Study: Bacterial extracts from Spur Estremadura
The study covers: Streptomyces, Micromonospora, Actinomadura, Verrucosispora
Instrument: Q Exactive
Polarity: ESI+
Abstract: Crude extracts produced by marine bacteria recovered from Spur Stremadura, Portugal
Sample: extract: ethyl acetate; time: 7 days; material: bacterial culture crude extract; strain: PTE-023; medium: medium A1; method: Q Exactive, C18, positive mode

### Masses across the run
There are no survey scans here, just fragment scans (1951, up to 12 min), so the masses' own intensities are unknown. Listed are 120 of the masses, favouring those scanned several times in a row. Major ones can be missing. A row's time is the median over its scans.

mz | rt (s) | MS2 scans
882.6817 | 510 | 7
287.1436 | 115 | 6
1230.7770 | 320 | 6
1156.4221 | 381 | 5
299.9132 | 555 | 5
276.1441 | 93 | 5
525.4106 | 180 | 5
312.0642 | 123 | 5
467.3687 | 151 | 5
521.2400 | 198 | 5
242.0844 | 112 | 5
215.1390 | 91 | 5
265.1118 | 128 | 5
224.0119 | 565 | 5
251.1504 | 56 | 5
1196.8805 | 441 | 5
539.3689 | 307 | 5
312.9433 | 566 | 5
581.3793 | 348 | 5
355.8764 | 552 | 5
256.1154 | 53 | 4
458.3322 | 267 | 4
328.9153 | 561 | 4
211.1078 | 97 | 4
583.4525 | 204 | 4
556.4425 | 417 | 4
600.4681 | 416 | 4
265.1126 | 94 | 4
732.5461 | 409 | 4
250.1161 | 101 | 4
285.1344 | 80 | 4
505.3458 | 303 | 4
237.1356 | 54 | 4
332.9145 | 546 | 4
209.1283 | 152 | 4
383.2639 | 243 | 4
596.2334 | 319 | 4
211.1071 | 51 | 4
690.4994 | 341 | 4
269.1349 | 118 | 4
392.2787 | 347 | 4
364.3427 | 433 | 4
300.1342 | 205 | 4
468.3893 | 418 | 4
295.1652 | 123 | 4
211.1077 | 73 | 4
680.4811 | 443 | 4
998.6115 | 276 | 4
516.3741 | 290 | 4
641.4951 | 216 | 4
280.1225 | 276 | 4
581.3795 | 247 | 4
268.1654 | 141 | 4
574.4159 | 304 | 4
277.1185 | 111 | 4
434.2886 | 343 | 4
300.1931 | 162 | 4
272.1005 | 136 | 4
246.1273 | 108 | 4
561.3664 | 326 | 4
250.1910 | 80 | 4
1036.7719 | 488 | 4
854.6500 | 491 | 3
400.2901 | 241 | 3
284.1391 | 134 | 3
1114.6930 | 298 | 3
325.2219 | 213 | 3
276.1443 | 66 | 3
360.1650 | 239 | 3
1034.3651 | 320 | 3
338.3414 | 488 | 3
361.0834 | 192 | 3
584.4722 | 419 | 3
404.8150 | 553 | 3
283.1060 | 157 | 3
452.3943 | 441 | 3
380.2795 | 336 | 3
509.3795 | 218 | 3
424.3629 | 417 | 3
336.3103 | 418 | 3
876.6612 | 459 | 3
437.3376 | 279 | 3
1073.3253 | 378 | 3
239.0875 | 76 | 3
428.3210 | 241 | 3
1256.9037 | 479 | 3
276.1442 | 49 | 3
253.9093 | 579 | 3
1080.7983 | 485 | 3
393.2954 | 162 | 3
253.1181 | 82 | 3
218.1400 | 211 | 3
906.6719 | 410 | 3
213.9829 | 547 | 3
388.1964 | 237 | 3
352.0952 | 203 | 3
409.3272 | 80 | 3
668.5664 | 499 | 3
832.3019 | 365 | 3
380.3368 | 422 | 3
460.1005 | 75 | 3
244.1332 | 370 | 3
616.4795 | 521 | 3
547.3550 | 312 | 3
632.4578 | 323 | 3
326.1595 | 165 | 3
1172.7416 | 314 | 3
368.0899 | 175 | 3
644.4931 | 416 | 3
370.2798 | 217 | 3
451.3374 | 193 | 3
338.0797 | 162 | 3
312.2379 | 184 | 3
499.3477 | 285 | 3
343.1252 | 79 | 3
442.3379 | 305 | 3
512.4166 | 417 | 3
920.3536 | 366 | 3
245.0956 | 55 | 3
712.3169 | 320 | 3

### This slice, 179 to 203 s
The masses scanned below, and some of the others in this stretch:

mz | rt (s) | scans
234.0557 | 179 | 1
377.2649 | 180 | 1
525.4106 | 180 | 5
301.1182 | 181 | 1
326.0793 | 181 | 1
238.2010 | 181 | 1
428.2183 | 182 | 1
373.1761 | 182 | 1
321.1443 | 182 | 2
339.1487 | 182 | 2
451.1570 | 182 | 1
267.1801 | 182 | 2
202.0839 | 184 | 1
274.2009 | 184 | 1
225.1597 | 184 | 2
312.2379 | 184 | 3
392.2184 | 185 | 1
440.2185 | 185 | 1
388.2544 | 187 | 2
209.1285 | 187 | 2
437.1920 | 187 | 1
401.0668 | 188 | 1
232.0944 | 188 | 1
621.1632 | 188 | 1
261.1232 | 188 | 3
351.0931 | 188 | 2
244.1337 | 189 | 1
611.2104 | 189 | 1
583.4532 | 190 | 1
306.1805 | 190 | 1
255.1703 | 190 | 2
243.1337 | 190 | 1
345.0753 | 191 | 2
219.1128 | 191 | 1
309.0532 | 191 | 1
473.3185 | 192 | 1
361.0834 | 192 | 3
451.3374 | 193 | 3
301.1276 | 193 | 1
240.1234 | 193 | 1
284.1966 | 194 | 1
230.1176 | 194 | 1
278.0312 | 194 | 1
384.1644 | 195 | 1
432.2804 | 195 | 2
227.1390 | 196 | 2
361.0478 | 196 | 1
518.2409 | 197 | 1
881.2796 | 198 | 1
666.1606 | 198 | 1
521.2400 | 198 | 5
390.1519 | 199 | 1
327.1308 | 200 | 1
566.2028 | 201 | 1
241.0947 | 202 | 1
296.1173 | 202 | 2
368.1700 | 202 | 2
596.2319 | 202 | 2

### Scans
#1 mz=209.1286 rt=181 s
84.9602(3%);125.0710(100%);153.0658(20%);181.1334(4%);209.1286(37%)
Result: Composition C11H17N2O2+; not identified further.
Fragment ions: 125.0710: C6H9N2O+ (loss of C5H8O) | 153.0658: C7H9N2O2+ (loss of C4H8) | 209.1286: C11H17N2O2+ (precursor)

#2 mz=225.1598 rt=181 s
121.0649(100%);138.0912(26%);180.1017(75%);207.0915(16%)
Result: Composition C12H21N2O2+; not identified further. Likely class: Phenols.
Fragment ions: 121.0649: C8H9O+ (loss of C4H12N2O) | 138.0912: C8H12NO+ (loss of C4H9NO) | 180.1017: C10H14NO2+ (loss of C2H7N)
Chance of each structure for C12H17NO2 [M+NH4]+: C4 0 N-Acyl Tyramine, CCCC(=O)NCCc1ccc(O)cc1 (0.20) | none of these (0.80)

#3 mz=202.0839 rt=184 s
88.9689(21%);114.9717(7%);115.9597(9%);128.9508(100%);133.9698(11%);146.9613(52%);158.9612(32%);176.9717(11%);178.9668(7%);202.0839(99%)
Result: Reads as inorganic or metal-containing ion.

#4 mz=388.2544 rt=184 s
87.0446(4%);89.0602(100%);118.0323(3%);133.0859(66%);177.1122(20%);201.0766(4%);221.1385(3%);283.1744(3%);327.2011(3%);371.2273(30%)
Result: [M+NH4]+ of C16H34O9: Octaethylene glycol, OCCOCCOCCOCCOCCOCCOCCOCCO. Likely class: Organooxygen compounds.
Fragment ions: 87.0446: C4H7O2+ | 89.0602: C4H9O2+ from *CCOCCO | 133.0859: C6H13O3+ from *CCOCCOCCO | 177.1122: C8H17O4+ from *CCOCCOCCOCCO | 371.2273: C16H35O9+ (loss of NH3)
Chance of each structure for C16H34O9 [M+NH4]+: Octaethylene glycol, OCCOCCOCCOCCOCCOCCOCCOCCO (0.91) | none of these (0.09)

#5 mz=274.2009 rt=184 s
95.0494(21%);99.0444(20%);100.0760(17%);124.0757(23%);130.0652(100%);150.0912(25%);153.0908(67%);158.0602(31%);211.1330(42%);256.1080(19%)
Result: Small ions: 100.0760 C5H10NO+, 99.0444 C5H7O2+. Tentative formulas, best first: C14H28NO4+, score 0.32.

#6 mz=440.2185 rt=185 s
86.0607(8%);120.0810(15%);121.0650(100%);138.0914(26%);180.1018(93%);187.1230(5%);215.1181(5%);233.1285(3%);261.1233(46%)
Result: Ion C24H30N3O5+, likely [M+H]+ of C24H29N3O5; structure open.
Fragment ions: 86.0607: C4H8NO+ | 120.0810: C8H10N+ | 121.0650: C8H9O+ | 138.0914: C8H12NO+ | 180.1018: C10H14NO2+ | 187.1230: C12H15N2+ | 215.1181: C13H15N2O+ | 261.1233: C14H17N2O3+ (loss of C10H13NO2)

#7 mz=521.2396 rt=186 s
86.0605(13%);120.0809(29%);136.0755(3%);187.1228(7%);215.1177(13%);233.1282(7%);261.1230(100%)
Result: Composition C28H33N4O6+; not identified further. Likely class: Carboxylic acids and derivatives.
Fragment ions: 86.0605: C4H8NO+ | 120.0809: C8H10N+ | 187.1228: C12H15N2+ | 215.1177: C13H15N2O+ | 233.1282: C13H17N2O2+ | 261.1230: C14H17N2O3+

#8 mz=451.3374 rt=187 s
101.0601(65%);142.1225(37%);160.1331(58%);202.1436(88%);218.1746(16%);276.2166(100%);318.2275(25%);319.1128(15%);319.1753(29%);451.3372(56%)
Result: Small ions: 101.0601 C5H9O2+. Tentative formulas, best first: C22H47N2O7+, score 0.17.

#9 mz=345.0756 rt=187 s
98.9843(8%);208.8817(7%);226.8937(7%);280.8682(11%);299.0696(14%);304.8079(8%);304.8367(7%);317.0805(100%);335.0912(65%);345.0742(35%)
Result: Best ion formula, uncertain: C21H13O5+. This scan alone may not settle the call.
Fragment ions: 299.0696: C20H11O3+ (loss of CH2O2) | 317.0805: C20H13O4+ (loss of CO) | 345.0742: C21H13O5+ (precursor)

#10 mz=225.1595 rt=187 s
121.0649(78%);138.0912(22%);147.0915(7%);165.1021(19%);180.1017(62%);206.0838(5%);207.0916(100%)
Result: Composition C12H21N2O2+; not identified further.
Fragment ions: 121.0649: C8H9O+ (loss of C4H12N2O) | 138.0912: C8H12NO+ (loss of C4H9NO) | 147.0915: C9H11N2+ | 165.1021: C9H13N2O+ (loss of C3H8O) | 180.1017: C10H14NO2+ (loss of C2H7N)
Chance of each structure for C12H17NO2 [M+NH4]+: C4 0 N-Acyl Tyramine, CCCC(=O)NCCc1ccc(O)cc1 (0.19) | none of these (0.81)

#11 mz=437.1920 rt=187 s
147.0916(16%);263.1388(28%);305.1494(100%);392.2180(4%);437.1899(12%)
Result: Mass differences fit C5H8O4 to 305.1494. Tentative formulas, best first: C21H29N2O8+, score 0.51. The first would be C21H28N2O8 as [M+H]+. Under C21H29N2O8+: fragment formulas: 305.1494 C16H21N2O4+, 263.1388 C14H19N2O3+, 147.0916 C9H11N2+.

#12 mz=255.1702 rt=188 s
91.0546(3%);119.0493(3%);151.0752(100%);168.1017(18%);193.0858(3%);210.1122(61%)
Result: Ion C13H23N2O3+, likely [M+NH4]+ of C13H19NO3; structure open.
Fragment ions: 151.0752: C9H11O2+ (loss of C4H12N2O) | 168.1017: C9H14NO2+ (loss of C4H9NO) | 210.1122: C11H16NO3+ (loss of C2H7N)
Chance of each structure for C13H19NO3 [M+NH4]+: CCCC(=O)NCCc1ccc(O)c(OC)c1 (in silico) (0.15) | COc1cc(CCNC(=O)C(C)C)ccc1O (in silico) (0.06) | none of these (0.79)

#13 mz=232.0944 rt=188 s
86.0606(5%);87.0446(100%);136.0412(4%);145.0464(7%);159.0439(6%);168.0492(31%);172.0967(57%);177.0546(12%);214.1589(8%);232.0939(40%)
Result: Best ion formula, uncertain: C11H15NNaO3+. Another ion of the same compound would help confirm this.
Fragment ions: 86.0606: C4H8NO+ (loss of C7H7NaO2) | 87.0446: C4H7O2+ (loss of C7H8NNaO) | 159.0439: C10H7O2+ | 172.0967: C8H14NO3+ (loss of C3HNa) | 177.0546: C10H9O3+ | 232.0939: C11H15NNaO3+ (precursor)

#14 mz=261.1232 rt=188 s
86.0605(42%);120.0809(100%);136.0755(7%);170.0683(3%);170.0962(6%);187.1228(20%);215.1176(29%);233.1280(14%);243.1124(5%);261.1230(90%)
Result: Level 3: C14H16N2O3 | [M+H]+ | cyclo(-L-Phe-D-6-Hyp) or isomer | O=C1C(Cc2ccccc2)NC(=O)C2(O)CCCN12. Compound class: Carboxylic acids and derivatives.
Fragment ions: 86.0605: C4H8NO+ (loss of C10H9NO2) | 120.0809: C8H10N+ (loss of C6H7NO3) | 170.0962: C12H12N+ (loss of C2H5NO3) | 187.1228: C12H15N2+ (loss of C2H2O3) | 215.1176: C13H15N2O+ (loss of CH2O2) | 261.1230: C14H17N2O3+ (precursor)

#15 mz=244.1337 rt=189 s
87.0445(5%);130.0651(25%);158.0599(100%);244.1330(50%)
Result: Composition C15H18NO2+; not identified further.
Fragment ions: 87.0445: C4H7O2+ (loss of C11H11N) | 130.0651: C9H8N+ (loss of C6H10O2) | 158.0599: C10H8NO+ (loss of C5H10O) | 244.1330: C15H18NO2+ (precursor)

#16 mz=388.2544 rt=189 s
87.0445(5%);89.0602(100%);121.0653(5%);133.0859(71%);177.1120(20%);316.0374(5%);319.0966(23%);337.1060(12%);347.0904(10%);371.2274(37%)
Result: [M+NH4]+ of C16H34O9, probably Octaethylene glycol, OCCOCCOCCOCCOCCOCCOCCOCCO. Likely class: Organooxygen compounds.
Fragment ions: 87.0445: C4H7O2+ | 89.0602: C4H9O2+ from *CCOCCO | 121.0653: C8H9O+ | 133.0859: C6H13O3+ from *CCOCCOCCO | 177.1120: C8H17O4+ from *CCOCCOCCOCCO | 371.2274: C16H35O9+ (loss of NH3)
Chance of each structure for C16H34O9 [M+NH4]+: Octaethylene glycol, OCCOCCOCCOCCOCCOCCOCCOCCO (0.89) | none of these (0.11)

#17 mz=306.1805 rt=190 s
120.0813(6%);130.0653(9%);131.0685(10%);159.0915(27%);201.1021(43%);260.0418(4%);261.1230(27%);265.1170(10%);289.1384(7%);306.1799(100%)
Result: Best ion formula, uncertain: C14H25N3NaO3+. Another ion of the same compound would help confirm this.
Fragment ions: 120.0813: C8H10N+ (loss of C6H15N2NaO3) | 130.0653: C9H8N+ | 159.0915: C10H11N2+ | 201.1021: C12H13N2O+ | 306.1799: C14H25N3NaO3+ (precursor)

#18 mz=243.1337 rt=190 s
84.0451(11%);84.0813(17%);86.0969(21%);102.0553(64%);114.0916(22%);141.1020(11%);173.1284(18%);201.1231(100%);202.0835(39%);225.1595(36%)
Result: Best ion formula, uncertain: C11H19N2O4+. Likely class: Carboxylic acids and derivatives.
Fragment ions: 84.0451: C4H6NO+ (loss of C7H13NO3) | 84.0813: C5H10N+ (loss of C6H9NO4) | 86.0969: C5H12N+ (loss of C6H7NO4) | 102.0553: C4H8NO2+ (loss of C7H11NO2) | 114.0916: C6H12NO+ (loss of C5H7NO3) | 141.1020: C7H13N2O+ (loss of C4H6O3) | 173.1284: C8H17N2O2+ (loss of C3H2O2) | 201.1231: C9H17N2O3+ (loss of C2H2O)

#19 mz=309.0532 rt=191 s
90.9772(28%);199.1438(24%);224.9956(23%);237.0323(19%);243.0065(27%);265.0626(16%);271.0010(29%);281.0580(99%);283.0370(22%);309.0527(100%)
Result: Mass differences fit CO to 281.0580, CO2 to 265.0626.

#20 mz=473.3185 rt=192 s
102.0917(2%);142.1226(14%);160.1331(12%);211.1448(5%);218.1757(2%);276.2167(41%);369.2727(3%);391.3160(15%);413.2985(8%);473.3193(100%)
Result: Mass differences fit C2H4O2 to 413.2985. Small ions: 102.0917 C5H12NO+.

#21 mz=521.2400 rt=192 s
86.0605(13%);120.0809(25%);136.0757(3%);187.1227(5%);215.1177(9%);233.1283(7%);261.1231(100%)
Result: Composition C28H33N4O6+; not identified further.
Fragment ions: 86.0605: C4H8NO+ | 120.0809: C8H10N+ | 187.1227: C12H15N2+ | 215.1177: C13H15N2O+ | 233.1283: C13H17N2O2+ | 261.1231: C14H17N2O3+

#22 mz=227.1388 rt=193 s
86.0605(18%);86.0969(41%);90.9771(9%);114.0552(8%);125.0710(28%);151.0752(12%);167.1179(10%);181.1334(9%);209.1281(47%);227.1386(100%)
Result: Ion C11H19N2O3+, likely [M+H]+ of C11H18N2O3; structure open. Likely class: Carboxylic acids and derivatives.
Fragment ions: 86.0605: C4H8NO+ (loss of C7H11NO2) | 86.0969: C5H12N+ (loss of C6H7NO3) | 114.0552: C5H8NO2+ (loss of C6H11NO) | 125.0710: C6H9N2O+ (loss of C5H10O2) | 151.0752: C9H11O2+ (loss of C2H8N2O) | 167.1179: C9H15N2O+ (loss of C2H4O2) | 181.1334: C10H17N2O+ (loss of CH2O2) | 209.1281: C11H17N2O2+ (loss of H2O) | 227.1386: C11H19N2O3+ (precursor)
Chance of each structure for C11H18N2O3 [M+H]+: CC(C)CC1NC(=O)C2C(O)CCN2C1=O (0.16) | cyclo(2-Hydroxy-Pro-Leu), CC(C)CC1NC(=O)C2(O)CCCN2C1=O (0.08) | CC(C)CC1N=C(O)C2CCC(O)N2C1=O (0.04) | none of these (0.72)

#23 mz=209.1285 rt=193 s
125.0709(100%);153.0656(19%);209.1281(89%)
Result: Composition C11H17N2O2+; not identified further.
Fragment ions: 125.0709: C6H9N2O+ (loss of C5H8O) | 153.0656: C7H9N2O2+ (loss of C4H8) | 209.1281: C11H17N2O2+ (precursor)

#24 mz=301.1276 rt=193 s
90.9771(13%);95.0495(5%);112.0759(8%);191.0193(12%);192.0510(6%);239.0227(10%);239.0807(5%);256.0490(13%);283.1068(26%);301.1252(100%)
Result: Small ions: 95.0495 C6H7O+.

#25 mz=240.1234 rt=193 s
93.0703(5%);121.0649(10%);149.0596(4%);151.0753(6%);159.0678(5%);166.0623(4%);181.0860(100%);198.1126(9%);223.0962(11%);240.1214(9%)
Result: Composition C12H18NO4+; not identified further.
Fragment ions: 93.0703: C7H9+ (loss of C5H9NO4) | 121.0649: C8H9O+ (loss of C4H9NO3) | 149.0596: C9H9O2+ (loss of C3H9NO2) | 151.0753: C9H11O2+ (loss of C3H7NO2) | 181.0860: C10H13O3+ (loss of C2H5NO) | 198.1126: C10H16NO3+ (loss of C2H2O) | 223.0962: C12H15O4+ (loss of NH3) | 240.1214: C12H18NO4+ (precursor)

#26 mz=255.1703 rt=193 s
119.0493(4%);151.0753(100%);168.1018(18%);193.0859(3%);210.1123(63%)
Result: Ion C13H23N2O3+, likely [M+NH4]+ of C13H19NO3; structure open.
Fragment ions: 151.0753: C9H11O2+ (loss of C4H12N2O) | 168.1018: C9H14NO2+ (loss of C4H9NO) | 210.1123: C11H16NO3+ (loss of C2H7N)
Chance of each structure for C13H19NO3 [M+NH4]+: CCCC(=O)NCCc1ccc(O)c(OC)c1 (in silico) (0.15) | COc1cc(CCNC(=O)C(C)C)ccc1O (in silico) (0.06) | none of these (0.79)

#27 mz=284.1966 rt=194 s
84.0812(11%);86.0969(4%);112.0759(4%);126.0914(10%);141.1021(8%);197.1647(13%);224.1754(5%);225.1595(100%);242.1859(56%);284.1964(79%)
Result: Ion C14H26N3O3+, likely [M+H]+ of C14H25N3O3; structure open.
Fragment ions: 84.0812: C5H10N+ | 86.0969: C5H12N+ (loss of C9H14N2O3) | 112.0759: C6H10NO+ (loss of C8H16N2O2) | 126.0914: C7H12NO+ (loss of C7H14N2O2) | 141.1021: C7H13N2O+ (loss of C7H13NO2) | 197.1647: C11H21N2O+ (loss of C3H5NO2) | 224.1754: C12H22N3O+ (loss of C2H4O2) | 225.1595: C12H21N2O2+ (loss of C2H5NO) | 242.1859: C12H24N3O2+ (loss of C2H2O) | 284.1964: C14H26N3O3+ (precursor)
Chance of each structure for C14H25N3O3 [M+H]+: CC(=O)NCCCCC1NC(=O)C(CC(C)C)NC1=O (in silico) (0.13) | none of these (0.87)

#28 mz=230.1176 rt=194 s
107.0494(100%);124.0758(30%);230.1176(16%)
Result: Composition C14H16NO2+; not identified further.
Fragment ions: 107.0494: C7H7O+ (loss of C7H9NO) | 124.0758: C7H10NO+ (loss of C7H6O) | 230.1176: C14H16NO2+ (precursor)

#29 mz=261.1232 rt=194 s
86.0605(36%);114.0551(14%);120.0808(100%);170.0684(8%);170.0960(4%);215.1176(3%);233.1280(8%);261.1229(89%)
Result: Composition C14H17N2O3+; not identified further.
Fragment ions: 86.0605: C4H8NO+ (loss of C10H9NO2) | 114.0551: C5H8NO2+ (loss of C9H9NO) | 120.0808: C8H10N+ (loss of C6H7NO3) | 233.1280: C13H17N2O2+ (loss of CO) | 261.1229: C14H17N2O3+ (precursor)

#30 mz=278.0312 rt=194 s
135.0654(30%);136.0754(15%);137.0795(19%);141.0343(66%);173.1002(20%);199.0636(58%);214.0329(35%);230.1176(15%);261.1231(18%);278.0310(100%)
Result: No confident match or formula.

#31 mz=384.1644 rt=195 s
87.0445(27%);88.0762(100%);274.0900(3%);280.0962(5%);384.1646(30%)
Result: Best ion formula, uncertain: C18H26NO8+. Likely class: Benzene and substituted derivatives.
Fragment ions: 87.0445: C4H7O2+ | 88.0762: C4H10NO+ | 280.0962: C17H14NO3+ | 384.1646: C18H26NO8+ (precursor)

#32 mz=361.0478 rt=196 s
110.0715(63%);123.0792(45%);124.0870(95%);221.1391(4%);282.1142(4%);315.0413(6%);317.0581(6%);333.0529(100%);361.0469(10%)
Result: Mass differences fit CO to 333.0529. Small ions: 124.0870 C6H10N3+.

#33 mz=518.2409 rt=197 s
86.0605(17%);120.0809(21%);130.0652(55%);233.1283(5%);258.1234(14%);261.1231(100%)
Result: Composition C28H32N5O5+; not identified further. Likely class: Carboxylic acids and derivatives.
Fragment ions: 86.0605: C4H8NO+ | 120.0809: C8H10N+ | 130.0652: C9H8N+ | 233.1283: C13H17N2O2+ | 258.1234: C14H16N3O2+ | 261.1231: C14H17N2O3+

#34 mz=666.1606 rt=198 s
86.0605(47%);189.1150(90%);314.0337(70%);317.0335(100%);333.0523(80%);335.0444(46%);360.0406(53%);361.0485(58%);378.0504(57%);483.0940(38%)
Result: Small ions: 86.0605 C4H8NO+.

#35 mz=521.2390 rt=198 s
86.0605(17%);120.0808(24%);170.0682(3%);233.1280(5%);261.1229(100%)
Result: Composition C28H33N4O6+; not identified further. Likely class: Carboxylic acids and derivatives.
Fragment ions: 86.0605: C4H8NO+ | 120.0808: C8H10N+ | 233.1280: C13H17N2O2+ | 261.1229: C14H17N2O3+

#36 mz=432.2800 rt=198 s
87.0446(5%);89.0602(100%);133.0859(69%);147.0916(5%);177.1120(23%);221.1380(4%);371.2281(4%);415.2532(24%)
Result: [M+NH4]+ of C18H38O10, probably Nonaethylene glycol, OCCOCCOCCOCCOCCOCCOCCOCCOCCO. Likely class: Organooxygen compounds.
Fragment ions: 87.0446: C4H7O2+ | 89.0602: C4H9O2+ from *CCOCCO | 133.0859: C6H13O3+ from *CCOCCOCCO | 177.1120: C8H17O4+ from *CCOCCOCCOCCO | 415.2532: C18H39O10+ (loss of NH3)
Chance of each structure for C18H38O10 [M+NH4]+: Nonaethylene glycol, OCCOCCOCCOCCOCCOCCOCCOCCOCCO (0.88) | none of these (0.12)

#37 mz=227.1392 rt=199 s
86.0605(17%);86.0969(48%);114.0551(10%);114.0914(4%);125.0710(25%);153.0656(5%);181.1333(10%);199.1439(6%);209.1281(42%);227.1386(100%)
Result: Ion C11H19N2O3+, likely [M+H]+ of C11H18N2O3; structure open. Likely class: Carboxylic acids and derivatives.
Fragment ions: 86.0605: C4H8NO+ (loss of C7H11NO2) | 86.0969: C5H12N+ (loss of C6H7NO3) | 114.0551: C5H8NO2+ (loss of C6H11NO) | 114.0914: C6H12NO+ (loss of C5H7NO2) | 125.0710: C6H9N2O+ (loss of C5H10O2) | 153.0656: C7H9N2O2+ (loss of C4H10O) | 181.1333: C10H17N2O+ (loss of CH2O2) | 199.1439: C10H19N2O2+ (loss of CO) | 209.1281: C11H17N2O2+ (loss of H2O) | 227.1386: C11H19N2O3+ (precursor)
Chance of each structure for C11H18N2O3 [M+H]+: CC(C)CC1NC(=O)C2C(O)CCN2C1=O (0.16) | cyclo(2-Hydroxy-Pro-Leu), CC(C)CC1NC(=O)C2(O)CCCN2C1=O (0.08) | CC(C)CC1N=C(O)C2CCC(O)N2C1=O (0.04) | none of these (0.72)

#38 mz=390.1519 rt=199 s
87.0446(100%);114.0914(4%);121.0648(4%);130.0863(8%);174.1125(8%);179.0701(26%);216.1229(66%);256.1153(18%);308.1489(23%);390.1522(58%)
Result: Small ions: 87.0446 C4H7O2+. Tentative formulas, best first: C18H25NNaO7+, score 0.13.

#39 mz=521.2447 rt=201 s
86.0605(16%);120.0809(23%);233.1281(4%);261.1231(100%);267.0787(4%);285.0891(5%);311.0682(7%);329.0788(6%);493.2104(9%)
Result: The ion at 261.1231 would be the monomer if this is a proton-bound dimer. Small ions: 120.0809 C8H10N+, 86.0605 C4H8NO+. Possible markers: 120.0809 (phenylalanine immonium).

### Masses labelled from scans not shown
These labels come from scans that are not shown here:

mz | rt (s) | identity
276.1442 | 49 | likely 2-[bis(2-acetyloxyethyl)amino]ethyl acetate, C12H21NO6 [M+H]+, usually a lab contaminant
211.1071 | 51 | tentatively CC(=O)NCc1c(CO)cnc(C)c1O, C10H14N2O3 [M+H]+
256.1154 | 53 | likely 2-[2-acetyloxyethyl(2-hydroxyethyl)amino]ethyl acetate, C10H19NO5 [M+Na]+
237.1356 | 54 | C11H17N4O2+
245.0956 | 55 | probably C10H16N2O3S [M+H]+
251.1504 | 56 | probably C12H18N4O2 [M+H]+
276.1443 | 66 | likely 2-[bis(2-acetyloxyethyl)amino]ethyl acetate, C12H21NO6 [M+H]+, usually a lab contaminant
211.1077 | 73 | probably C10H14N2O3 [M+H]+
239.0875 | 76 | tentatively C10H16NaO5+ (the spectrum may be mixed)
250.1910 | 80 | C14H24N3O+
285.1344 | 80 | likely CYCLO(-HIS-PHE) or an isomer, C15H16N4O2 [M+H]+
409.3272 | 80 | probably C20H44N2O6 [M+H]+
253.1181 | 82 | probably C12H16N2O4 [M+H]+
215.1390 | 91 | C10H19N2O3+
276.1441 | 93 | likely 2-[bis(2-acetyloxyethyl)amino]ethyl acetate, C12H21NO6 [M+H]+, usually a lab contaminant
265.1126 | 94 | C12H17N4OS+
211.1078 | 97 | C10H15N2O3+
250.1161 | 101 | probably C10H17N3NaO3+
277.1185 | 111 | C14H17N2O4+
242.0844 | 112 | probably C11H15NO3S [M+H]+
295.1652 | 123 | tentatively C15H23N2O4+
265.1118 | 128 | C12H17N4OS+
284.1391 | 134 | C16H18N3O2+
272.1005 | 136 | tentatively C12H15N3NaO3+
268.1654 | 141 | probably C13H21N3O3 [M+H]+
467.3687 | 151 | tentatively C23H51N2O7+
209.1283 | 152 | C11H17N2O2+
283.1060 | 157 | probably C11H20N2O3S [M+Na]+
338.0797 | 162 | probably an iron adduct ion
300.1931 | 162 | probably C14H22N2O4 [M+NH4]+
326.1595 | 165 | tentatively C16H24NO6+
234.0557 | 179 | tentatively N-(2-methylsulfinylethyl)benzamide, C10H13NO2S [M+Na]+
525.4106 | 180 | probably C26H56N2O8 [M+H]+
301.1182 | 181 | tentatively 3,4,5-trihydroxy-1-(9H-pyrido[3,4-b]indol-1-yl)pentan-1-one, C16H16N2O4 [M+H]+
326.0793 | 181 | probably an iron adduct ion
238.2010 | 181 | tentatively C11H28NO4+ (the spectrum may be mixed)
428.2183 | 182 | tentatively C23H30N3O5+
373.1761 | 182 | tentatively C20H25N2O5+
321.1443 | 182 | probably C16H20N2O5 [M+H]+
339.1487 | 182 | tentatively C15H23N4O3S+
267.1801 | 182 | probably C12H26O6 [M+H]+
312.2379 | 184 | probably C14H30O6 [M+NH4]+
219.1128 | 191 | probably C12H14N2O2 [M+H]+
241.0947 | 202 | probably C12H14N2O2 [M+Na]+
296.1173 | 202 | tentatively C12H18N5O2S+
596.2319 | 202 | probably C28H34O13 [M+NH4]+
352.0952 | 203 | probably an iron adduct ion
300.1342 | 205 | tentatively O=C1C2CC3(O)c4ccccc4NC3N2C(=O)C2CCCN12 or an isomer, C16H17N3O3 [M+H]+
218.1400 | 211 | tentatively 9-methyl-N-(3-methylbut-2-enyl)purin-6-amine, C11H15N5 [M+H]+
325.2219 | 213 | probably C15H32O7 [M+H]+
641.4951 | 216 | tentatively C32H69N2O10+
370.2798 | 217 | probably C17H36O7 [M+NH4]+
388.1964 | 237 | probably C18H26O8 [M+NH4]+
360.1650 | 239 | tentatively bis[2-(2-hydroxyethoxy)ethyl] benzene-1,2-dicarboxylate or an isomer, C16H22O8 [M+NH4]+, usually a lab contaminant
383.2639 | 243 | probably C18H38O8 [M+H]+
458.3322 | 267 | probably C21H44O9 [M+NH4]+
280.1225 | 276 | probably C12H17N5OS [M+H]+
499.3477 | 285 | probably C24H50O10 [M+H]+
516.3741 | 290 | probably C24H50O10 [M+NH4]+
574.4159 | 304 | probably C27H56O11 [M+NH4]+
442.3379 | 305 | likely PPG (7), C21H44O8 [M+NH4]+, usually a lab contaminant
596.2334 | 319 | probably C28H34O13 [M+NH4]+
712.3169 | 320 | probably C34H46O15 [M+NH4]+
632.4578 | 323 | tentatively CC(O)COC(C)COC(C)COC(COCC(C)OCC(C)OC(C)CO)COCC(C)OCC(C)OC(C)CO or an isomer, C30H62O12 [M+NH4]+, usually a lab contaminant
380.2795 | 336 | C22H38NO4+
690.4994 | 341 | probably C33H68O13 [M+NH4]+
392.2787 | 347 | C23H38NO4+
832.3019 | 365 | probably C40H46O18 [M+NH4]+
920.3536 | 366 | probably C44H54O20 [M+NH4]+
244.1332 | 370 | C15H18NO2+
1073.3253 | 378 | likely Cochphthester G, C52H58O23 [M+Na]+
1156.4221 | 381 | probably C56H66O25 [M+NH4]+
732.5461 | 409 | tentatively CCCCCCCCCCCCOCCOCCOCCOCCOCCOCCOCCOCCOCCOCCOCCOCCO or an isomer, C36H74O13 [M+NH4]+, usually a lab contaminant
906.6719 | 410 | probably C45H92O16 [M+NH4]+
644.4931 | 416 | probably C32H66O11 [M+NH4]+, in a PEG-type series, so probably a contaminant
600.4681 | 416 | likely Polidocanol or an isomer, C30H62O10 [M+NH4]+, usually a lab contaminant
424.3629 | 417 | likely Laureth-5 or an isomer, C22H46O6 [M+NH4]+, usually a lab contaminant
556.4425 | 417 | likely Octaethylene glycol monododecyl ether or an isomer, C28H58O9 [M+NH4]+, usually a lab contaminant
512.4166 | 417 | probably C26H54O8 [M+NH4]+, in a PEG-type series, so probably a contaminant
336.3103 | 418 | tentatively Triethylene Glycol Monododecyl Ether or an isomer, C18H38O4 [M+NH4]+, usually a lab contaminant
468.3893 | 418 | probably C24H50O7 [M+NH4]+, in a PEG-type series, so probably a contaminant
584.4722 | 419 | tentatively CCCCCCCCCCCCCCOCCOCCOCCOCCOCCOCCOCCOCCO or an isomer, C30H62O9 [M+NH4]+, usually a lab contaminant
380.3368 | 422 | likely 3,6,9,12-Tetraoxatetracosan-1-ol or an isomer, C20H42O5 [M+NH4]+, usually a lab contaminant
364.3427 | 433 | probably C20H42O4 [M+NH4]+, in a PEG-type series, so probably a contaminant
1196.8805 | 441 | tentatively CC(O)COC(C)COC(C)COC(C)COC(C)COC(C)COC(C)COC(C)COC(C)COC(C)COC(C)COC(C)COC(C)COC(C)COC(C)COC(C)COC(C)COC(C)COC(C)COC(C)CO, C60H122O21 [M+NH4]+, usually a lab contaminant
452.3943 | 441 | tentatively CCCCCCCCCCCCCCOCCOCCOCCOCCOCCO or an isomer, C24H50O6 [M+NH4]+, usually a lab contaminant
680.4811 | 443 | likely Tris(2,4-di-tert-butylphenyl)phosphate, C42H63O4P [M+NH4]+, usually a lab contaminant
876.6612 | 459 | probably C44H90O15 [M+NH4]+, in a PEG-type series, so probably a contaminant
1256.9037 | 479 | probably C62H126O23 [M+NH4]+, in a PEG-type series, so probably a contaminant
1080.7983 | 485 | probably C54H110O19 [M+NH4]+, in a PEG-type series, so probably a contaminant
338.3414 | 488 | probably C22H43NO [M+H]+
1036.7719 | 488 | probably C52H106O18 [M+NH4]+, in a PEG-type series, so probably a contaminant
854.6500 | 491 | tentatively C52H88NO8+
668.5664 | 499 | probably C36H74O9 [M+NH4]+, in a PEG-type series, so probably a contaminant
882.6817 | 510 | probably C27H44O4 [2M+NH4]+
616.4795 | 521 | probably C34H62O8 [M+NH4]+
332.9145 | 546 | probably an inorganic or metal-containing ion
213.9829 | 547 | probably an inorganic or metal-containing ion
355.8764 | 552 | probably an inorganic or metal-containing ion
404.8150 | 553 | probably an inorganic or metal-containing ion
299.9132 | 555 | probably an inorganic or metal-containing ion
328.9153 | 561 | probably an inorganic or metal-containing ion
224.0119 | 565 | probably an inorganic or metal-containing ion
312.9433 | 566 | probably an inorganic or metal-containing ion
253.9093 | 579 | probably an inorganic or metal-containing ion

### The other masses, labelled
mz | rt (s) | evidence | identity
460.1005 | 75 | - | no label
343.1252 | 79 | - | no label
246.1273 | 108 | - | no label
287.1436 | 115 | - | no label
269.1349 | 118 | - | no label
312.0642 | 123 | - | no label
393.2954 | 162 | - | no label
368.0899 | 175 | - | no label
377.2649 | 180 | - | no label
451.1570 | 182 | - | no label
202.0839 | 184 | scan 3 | probably an inorganic or metal-containing ion
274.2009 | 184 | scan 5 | no label
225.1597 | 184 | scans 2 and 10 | C12H21N2O2+
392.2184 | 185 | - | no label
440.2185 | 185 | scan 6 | probably C24H29N3O5 [M+H]+
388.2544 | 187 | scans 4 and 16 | Octaethylene glycol, C16H34O9 [M+NH4]+, usually a lab contaminant
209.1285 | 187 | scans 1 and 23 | C11H17N2O2+
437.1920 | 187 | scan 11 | no label
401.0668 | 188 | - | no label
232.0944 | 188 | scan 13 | tentatively C11H15NNaO3+
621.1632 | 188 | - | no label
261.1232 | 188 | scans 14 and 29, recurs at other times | tentatively cyclo(-L-Phe-D-6-Hyp) or an isomer, C14H16N2O3 [M+H]+ (perhaps background, or a peak's tail)
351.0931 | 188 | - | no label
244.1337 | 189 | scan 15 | C15H18NO2+
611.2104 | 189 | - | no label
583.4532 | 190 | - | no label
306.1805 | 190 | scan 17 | tentatively C14H25N3NaO3+
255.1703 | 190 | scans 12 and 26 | probably C13H19NO3 [M+NH4]+
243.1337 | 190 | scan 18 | tentatively C11H19N2O4+
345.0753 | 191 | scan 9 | tentatively C21H13O5+
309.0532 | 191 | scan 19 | no label
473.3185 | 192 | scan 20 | no label
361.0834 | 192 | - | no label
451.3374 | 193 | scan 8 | no label
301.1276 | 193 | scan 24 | no label
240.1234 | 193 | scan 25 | C12H18NO4+
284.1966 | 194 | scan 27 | probably C14H25N3O3 [M+H]+
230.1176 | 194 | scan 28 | C14H16NO2+
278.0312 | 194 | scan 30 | no label
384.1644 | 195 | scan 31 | tentatively C18H26NO8+
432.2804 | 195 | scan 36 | likely Nonaethylene glycol, C18H38O10 [M+NH4]+, usually a lab contaminant
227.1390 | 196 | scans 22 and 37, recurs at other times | probably C11H18N2O3 [M+H]+ (perhaps background, or a peak's tail)
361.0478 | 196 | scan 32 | no label
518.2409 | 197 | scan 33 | C28H32N5O5+
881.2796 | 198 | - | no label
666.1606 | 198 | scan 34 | no label
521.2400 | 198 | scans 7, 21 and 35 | C28H33N4O6+
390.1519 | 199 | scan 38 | no label
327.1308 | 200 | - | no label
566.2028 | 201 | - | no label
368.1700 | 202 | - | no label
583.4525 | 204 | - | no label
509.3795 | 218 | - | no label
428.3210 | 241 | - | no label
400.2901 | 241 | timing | probably [M+NH4]+ of the molecule that gives 383.2639 (C18H38O8)
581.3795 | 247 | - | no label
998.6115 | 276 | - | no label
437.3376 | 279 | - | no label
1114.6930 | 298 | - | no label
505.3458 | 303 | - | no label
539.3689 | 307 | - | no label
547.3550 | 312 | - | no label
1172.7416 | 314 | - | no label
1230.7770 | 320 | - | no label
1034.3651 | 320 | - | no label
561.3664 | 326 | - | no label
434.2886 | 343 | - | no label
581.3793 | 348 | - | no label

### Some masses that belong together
- At 243 s, 2 masses probably come from one molecule, C18H38O8: 383.2639 [M+H]+ and 400.2901 [M+NH4]+.